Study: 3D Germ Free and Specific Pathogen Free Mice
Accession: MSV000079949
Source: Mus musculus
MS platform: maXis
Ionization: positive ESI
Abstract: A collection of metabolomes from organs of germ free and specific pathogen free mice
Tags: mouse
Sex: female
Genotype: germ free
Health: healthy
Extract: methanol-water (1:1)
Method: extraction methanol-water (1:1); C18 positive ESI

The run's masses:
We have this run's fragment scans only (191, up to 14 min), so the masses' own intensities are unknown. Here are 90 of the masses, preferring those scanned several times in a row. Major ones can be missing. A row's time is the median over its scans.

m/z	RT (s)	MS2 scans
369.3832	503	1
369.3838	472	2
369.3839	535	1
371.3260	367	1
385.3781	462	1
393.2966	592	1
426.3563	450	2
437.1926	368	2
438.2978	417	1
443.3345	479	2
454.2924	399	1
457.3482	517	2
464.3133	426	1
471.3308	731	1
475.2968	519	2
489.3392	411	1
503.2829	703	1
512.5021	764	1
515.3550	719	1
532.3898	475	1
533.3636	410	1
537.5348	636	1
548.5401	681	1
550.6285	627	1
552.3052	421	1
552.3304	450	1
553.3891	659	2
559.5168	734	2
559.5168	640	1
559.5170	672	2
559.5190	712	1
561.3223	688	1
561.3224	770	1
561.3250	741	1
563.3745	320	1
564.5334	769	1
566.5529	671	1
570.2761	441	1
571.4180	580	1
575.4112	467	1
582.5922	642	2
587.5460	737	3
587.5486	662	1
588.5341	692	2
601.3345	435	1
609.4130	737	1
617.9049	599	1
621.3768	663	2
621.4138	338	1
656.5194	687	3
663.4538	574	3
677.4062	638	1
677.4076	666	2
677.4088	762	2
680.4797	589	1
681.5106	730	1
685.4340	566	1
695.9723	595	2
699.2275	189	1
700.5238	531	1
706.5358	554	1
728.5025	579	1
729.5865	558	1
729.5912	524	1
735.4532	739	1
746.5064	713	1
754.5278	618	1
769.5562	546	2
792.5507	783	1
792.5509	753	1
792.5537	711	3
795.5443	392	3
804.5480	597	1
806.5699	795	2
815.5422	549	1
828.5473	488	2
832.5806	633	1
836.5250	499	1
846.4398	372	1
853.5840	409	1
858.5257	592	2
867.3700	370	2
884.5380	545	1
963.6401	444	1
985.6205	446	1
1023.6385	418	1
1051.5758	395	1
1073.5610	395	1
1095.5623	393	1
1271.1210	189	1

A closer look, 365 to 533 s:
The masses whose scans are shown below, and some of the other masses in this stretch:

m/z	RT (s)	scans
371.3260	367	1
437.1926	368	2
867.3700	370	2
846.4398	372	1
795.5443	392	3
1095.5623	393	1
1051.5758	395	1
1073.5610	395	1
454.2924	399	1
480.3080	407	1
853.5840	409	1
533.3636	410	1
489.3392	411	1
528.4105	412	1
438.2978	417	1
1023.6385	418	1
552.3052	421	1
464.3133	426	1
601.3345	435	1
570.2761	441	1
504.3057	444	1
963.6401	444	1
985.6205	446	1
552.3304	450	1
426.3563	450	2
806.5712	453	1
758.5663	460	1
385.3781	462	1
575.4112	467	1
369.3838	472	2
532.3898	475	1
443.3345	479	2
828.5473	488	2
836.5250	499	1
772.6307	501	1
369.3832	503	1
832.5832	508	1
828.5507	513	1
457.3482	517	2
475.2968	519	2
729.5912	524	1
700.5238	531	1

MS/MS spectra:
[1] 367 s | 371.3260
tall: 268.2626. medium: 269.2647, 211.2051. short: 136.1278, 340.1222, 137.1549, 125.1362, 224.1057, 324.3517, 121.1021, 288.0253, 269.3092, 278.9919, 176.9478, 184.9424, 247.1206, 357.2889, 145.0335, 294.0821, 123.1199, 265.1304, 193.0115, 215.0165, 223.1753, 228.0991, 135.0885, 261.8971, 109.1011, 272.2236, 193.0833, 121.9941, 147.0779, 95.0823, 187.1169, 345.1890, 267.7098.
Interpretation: Composition C21H43N2O3+; not identified further.
Peaks:
  109.1011: C8H13+
  121.1021: C9H13+
  211.2051: C14H27O+ (C7H16N2O2 lost)
  268.2626: C17H34NO+ (C4H9NO2 lost)
  272.2236: C15H30NO3+ (C6H13N lost)

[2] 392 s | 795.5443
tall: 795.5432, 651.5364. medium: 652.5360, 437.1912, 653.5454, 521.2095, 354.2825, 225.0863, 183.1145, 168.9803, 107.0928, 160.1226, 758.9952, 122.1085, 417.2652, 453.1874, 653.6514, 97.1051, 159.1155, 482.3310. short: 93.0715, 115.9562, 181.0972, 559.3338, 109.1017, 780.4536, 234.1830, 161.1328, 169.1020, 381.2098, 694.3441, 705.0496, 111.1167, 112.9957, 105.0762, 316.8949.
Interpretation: Low-mass fragments fit 169.1020 C13H13+, 161.1328 C12H17+, 111.1167 C8H15+, 109.1017 C8H13+. Formula: undetermined. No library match.

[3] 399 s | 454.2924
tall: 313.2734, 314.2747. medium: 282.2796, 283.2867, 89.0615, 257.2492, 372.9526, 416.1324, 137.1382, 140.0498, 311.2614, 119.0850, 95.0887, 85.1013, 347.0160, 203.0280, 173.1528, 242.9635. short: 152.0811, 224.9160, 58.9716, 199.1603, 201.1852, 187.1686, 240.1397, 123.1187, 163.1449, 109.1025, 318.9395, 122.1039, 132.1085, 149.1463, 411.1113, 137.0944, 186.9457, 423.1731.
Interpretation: Level 3: LPE 16:0 | C21H44NO7P | [M+H]+.
Peaks:
  85.1013: C6H13+
  119.0850: C9H11+
  140.0498: C10H6N+
  173.1528: C10H21O2+
  187.1686: C11H23O2+
  201.1852: C12H25O2+
  240.1397: C16H18NO+
  282.2796: C18H36NO+ (C3H9O6P lost)
  313.2734: C19H37O3+ (C2H8NO4P lost)

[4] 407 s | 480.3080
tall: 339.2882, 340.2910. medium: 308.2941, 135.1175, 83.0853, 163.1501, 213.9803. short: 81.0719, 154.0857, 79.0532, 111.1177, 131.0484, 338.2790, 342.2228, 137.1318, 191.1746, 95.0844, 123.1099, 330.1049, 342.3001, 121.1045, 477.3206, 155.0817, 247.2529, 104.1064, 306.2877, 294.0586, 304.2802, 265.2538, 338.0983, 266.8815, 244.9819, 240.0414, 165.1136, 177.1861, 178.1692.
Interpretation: lysophosphatidylethanolamine; LPE 18:1; C23H46NO7P; [M+H]+. The chain is known only by its carbons and double bonds.
Peaks:
  83.0853: C6H11+
  111.1177: C8H15+
  131.0484: C9H7O+
  135.1175: C10H15+
  137.1318: C10H17+
  154.0857: C8H12NO2+
  265.2538: C18H33O+
  308.2941: C20H38NO+ (C3H9O6P lost)
  339.2882: C21H39O3+ (C2H8NO4P lost)
  342.3001: C20H40NO3+ (C3H7O4P lost)

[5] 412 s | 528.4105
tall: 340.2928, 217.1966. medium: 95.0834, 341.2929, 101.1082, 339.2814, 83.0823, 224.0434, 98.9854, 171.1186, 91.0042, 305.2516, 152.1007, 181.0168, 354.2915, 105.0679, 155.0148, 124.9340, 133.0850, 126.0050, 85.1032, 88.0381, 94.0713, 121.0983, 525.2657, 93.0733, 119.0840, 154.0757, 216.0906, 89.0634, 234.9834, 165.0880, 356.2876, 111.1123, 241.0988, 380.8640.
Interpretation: Low-mass fragments fit 101.1082 C5H13N2+. Formula: undetermined. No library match.

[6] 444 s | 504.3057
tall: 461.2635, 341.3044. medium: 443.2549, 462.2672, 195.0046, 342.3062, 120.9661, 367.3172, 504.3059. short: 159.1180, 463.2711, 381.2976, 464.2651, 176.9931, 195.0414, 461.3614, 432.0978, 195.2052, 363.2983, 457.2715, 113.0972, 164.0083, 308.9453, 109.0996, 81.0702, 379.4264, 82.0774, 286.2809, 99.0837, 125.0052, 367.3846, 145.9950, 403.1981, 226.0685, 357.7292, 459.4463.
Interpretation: Level 3: C23H48NO7P | [M+Na]+ | LPE 18:0 or isomer. Branching and the place of the chain on the backbone are not determined. Compound class: lysophosphatidylethanolamine.
Peaks:
  164.0083: C2H8NNaO4P+
  176.9931: C3H7NaO5P+
  341.3044: C21H41O3+ (C2H7NNaO4P lost)
  381.2976: C21H42NaO4+ (C2H6NO3P lost)
  443.2549: C21H41NaO6P+ (C2H7NO lost)
  461.2635: C21H43NaO7P+ (C2H5N lost)
  504.3059: C23H48NNaO7P+ (precursor)

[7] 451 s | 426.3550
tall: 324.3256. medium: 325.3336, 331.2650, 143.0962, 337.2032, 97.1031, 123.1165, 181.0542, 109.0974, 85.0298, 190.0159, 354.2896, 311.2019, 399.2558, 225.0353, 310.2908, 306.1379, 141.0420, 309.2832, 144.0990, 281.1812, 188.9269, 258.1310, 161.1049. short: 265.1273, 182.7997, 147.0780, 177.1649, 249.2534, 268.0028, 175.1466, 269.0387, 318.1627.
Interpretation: Tentative composition C25H48NO4+. This scan alone may not settle the call.

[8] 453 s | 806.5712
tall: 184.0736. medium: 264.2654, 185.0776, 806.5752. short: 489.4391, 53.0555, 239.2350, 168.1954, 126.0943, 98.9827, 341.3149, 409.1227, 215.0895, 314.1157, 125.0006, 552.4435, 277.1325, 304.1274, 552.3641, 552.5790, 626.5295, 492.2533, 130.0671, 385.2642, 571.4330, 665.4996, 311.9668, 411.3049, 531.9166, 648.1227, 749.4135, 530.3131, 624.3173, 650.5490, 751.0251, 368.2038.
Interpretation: Lipid: PC 38:6 (C46H80NO8P, [M+H]+).
Peaks:
  125.0006: C2H6O4P+
  184.0736: C5H15NO4P+
  411.3049: C31H39+
  492.2533: C26H39NO6P+
  552.3641: C27H55NO8P+
  806.5752: C46H81NO8P+ (precursor)

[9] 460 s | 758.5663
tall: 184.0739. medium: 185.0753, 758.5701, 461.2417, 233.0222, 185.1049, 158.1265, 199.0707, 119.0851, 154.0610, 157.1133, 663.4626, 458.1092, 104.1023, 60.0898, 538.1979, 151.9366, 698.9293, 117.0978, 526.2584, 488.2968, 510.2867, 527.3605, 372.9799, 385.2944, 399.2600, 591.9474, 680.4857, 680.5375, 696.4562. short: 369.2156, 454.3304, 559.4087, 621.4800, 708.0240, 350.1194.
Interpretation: [M+H]+ of PC 34:2, C42H80NO8P (rule-based lipid annotation). Only the total of carbons and double bonds is known.
Peaks:
  119.0851: C9H11+
  184.0739: C5H15NO4P+
  385.2944: C22H41O5+
  454.3304: C22H49NO6P+
  680.5375: C40H75NO5P+ (C2H6O3 lost)
  758.5701: C42H81NO8P+ (precursor)

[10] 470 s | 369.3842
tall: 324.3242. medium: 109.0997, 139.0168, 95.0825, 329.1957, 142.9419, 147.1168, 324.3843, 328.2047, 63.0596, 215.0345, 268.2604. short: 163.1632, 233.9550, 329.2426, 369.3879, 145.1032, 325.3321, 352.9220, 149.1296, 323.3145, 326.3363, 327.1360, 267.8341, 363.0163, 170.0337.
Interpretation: Composition C23H49N2O+; not identified further. This scan alone may not settle the call.

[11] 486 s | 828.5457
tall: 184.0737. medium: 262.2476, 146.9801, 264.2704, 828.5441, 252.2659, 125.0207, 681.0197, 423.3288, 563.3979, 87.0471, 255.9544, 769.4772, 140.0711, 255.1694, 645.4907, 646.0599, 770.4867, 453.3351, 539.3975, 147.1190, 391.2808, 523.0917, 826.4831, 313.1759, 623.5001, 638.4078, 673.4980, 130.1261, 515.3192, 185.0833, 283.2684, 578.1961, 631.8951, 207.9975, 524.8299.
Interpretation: Tentative composition C46H80NNaO8P+. This ion alone may not settle the call.

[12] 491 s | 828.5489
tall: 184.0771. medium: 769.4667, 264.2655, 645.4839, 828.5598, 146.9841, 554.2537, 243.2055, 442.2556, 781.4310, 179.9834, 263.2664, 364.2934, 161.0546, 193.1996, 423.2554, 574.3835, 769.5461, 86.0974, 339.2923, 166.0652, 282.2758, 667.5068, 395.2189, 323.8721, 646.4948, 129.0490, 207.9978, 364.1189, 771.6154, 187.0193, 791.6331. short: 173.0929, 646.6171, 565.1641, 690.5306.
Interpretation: Tentative composition C46H80NNaO8P+. This ion alone may not settle the call.

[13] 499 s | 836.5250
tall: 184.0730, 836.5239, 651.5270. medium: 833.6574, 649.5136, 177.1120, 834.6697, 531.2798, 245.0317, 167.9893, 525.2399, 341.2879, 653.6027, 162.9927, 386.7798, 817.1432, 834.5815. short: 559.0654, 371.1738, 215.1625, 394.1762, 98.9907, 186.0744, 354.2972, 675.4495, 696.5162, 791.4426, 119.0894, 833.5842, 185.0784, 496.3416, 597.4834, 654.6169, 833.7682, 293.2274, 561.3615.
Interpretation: The ion is best explained as C49H75NO8P+.
Peaks:
  184.0730: C5H15NO4P+
  245.0317: C12H7NO5+•
  293.2274: C22H29+
  394.1762: C20H29NO5P+
  525.2399: C30H38O6P+
  836.5239: C49H75NO8P+ (precursor)

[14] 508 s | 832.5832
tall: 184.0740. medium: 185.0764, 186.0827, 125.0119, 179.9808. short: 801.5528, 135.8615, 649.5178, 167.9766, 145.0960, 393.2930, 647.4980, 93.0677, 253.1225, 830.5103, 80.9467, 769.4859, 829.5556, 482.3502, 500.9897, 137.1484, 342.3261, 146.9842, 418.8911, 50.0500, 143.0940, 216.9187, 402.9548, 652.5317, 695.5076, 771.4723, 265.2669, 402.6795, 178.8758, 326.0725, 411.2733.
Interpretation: Probably PC 40:7, C48H82NO8P, as [M+H]+.
Peaks:
  146.9842: C4H4O4P+
  184.0740: C5H15NO4P+
  253.1225: C17H17O2+
  647.4980: C36H72O7P+ (C12H11NO lost)
  652.5317: C42H70NO4+ (C6H13O4P lost)
  695.5076: C47H67O4+

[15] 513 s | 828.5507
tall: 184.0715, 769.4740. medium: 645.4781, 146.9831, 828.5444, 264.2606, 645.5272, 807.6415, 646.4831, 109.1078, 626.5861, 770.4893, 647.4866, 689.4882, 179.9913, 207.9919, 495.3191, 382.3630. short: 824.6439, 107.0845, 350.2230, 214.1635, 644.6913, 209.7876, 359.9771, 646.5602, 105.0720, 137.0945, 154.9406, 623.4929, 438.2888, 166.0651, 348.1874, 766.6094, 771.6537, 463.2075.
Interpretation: Tentative composition C48H79NO8P+.

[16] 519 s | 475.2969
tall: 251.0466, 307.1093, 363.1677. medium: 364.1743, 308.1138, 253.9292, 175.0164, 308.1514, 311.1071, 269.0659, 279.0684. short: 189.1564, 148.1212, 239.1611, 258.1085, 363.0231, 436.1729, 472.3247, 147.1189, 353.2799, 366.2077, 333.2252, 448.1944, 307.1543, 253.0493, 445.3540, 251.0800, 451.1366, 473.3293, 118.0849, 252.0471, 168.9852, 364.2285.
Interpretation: Likely formula C28H43O4P ([M+H]+, ion C28H44O4P+).
Peaks:
  175.0164: C6H8O4P+
  251.0466: C12H12O4P+
  307.1093: C16H20O4P+ (C12H24 lost)
Possible structures for C28H43O4P [M+H]+ (probability):
  0.20 bis(4-tert-butylphenyl) 2-ethylhexyl phosphate, CCCCC(CC)COP(=O)(Oc1ccc(C(C)(C)C)cc1)Oc1ccc(C(C)(C)C)cc1
  0.20 CC(C)(C)CC(C)(C)c1ccc(OP(=O)(O)Oc2ccc(C(C)(C)CC(C)(C)C)cc2)cc1
  0.06 2-hexyldecyl diphenyl phosphate, CCCCCCCCC(CCCCCC)COP(=O)(Oc1ccccc1)Oc1ccccc1
  0.54 none of these

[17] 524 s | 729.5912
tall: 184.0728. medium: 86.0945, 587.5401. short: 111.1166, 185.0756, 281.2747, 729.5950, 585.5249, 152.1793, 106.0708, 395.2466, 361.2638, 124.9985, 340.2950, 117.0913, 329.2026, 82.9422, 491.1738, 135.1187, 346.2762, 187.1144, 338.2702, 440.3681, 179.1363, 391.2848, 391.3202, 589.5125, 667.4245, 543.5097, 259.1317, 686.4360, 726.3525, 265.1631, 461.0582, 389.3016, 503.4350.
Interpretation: Level 3: SM 36:2;O2 | C41H81N2O6P | [M+H]+. Sum composition; the individual chains are not resolved.
Peaks:
  111.1166: C8H15+
  117.0913: C6H13O2+
  124.9985: C4HN2O3+
  184.0728: C5H15NO4P+
  338.2702: C20H36NO3+
  346.2762: C22H36NO2+
  391.3202: C25H43O3+
  503.4350: C28H60N2O3P+
  729.5950: C41H82N2O6P+ (precursor)

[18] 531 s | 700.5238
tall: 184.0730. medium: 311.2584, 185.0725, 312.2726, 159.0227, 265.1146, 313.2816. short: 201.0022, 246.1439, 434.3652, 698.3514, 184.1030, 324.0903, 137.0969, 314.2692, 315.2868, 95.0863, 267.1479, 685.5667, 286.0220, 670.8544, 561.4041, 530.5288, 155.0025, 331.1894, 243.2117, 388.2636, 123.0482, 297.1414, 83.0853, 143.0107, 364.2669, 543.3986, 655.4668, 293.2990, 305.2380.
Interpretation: The ion is best explained as C39H75NO7P+.
Peaks:
  83.0853: C6H11+
  95.0863: C7H11+
  137.0969: C9H13O+
  143.0107: C2H8O5P+
  184.0730: C5H15NO4P+
  243.2117: C18H27+
  311.2584: C19H35O3+
  314.2692: C18H36NO3+
  434.3652: C27H48NO3+
  530.5288: C36H68NO+ (C3H7O6P lost)
  655.4668: C37H68O7P+ (C2H7N lost)

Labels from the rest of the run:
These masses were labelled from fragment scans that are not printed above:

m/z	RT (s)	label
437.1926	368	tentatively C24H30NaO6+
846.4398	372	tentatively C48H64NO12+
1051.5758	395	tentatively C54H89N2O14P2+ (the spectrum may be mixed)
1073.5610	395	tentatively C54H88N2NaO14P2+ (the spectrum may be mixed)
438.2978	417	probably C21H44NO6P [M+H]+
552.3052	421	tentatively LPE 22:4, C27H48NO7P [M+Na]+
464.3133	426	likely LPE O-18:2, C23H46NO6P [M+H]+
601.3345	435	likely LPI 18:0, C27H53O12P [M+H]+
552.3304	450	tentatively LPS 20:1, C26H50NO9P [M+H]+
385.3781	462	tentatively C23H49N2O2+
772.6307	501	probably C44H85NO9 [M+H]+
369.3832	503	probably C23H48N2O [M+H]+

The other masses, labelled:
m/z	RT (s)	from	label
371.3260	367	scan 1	C21H43N2O3+
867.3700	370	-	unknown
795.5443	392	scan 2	unknown
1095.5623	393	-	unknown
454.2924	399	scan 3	LPE 16:0, C21H44NO7P [M+H]+
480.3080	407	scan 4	LPE 18:1, C23H46NO7P [M+H]+
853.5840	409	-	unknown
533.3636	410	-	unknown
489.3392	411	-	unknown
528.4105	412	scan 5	unknown
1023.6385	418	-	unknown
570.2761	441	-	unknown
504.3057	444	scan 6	tentatively LPE 18:0 or an isomer, C23H48NO7P [M+Na]+
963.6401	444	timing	probably [2M+H]+ of the molecule that gives 504.3057 (tentatively LPE 18:0 or an isomer)
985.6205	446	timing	probably [2M+Na]+ of the molecule that gives 504.3057 (tentatively LPE 18:0 or an isomer)
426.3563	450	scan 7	tentatively C25H48NO4+
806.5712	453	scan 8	PC 38:6, C46H80NO8P [M+H]+
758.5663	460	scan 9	PC 34:2, C42H80NO8P [M+H]+
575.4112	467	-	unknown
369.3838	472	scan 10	probably C23H49N2O+
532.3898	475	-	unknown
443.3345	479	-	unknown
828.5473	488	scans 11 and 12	tentatively C46H80NNaO8P+
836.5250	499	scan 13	C49H75NO8P+
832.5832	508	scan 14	likely PC 40:7, C48H82NO8P [M+H]+
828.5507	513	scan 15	tentatively C48H79NO8P+
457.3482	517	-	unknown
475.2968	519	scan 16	probably C28H43O4P [M+H]+
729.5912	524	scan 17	SM 36:2;O2, C41H81N2O6P [M+H]+
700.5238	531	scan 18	C39H75NO7P+

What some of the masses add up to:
- At 444 s, 3 masses probably come from one molecule, tentatively LPE 18:0 or an isomer (C23H48NO7P): 504.3057 [M+Na]+, 963.6401 [2M+H]+ and 985.6205 [2M+Na]+.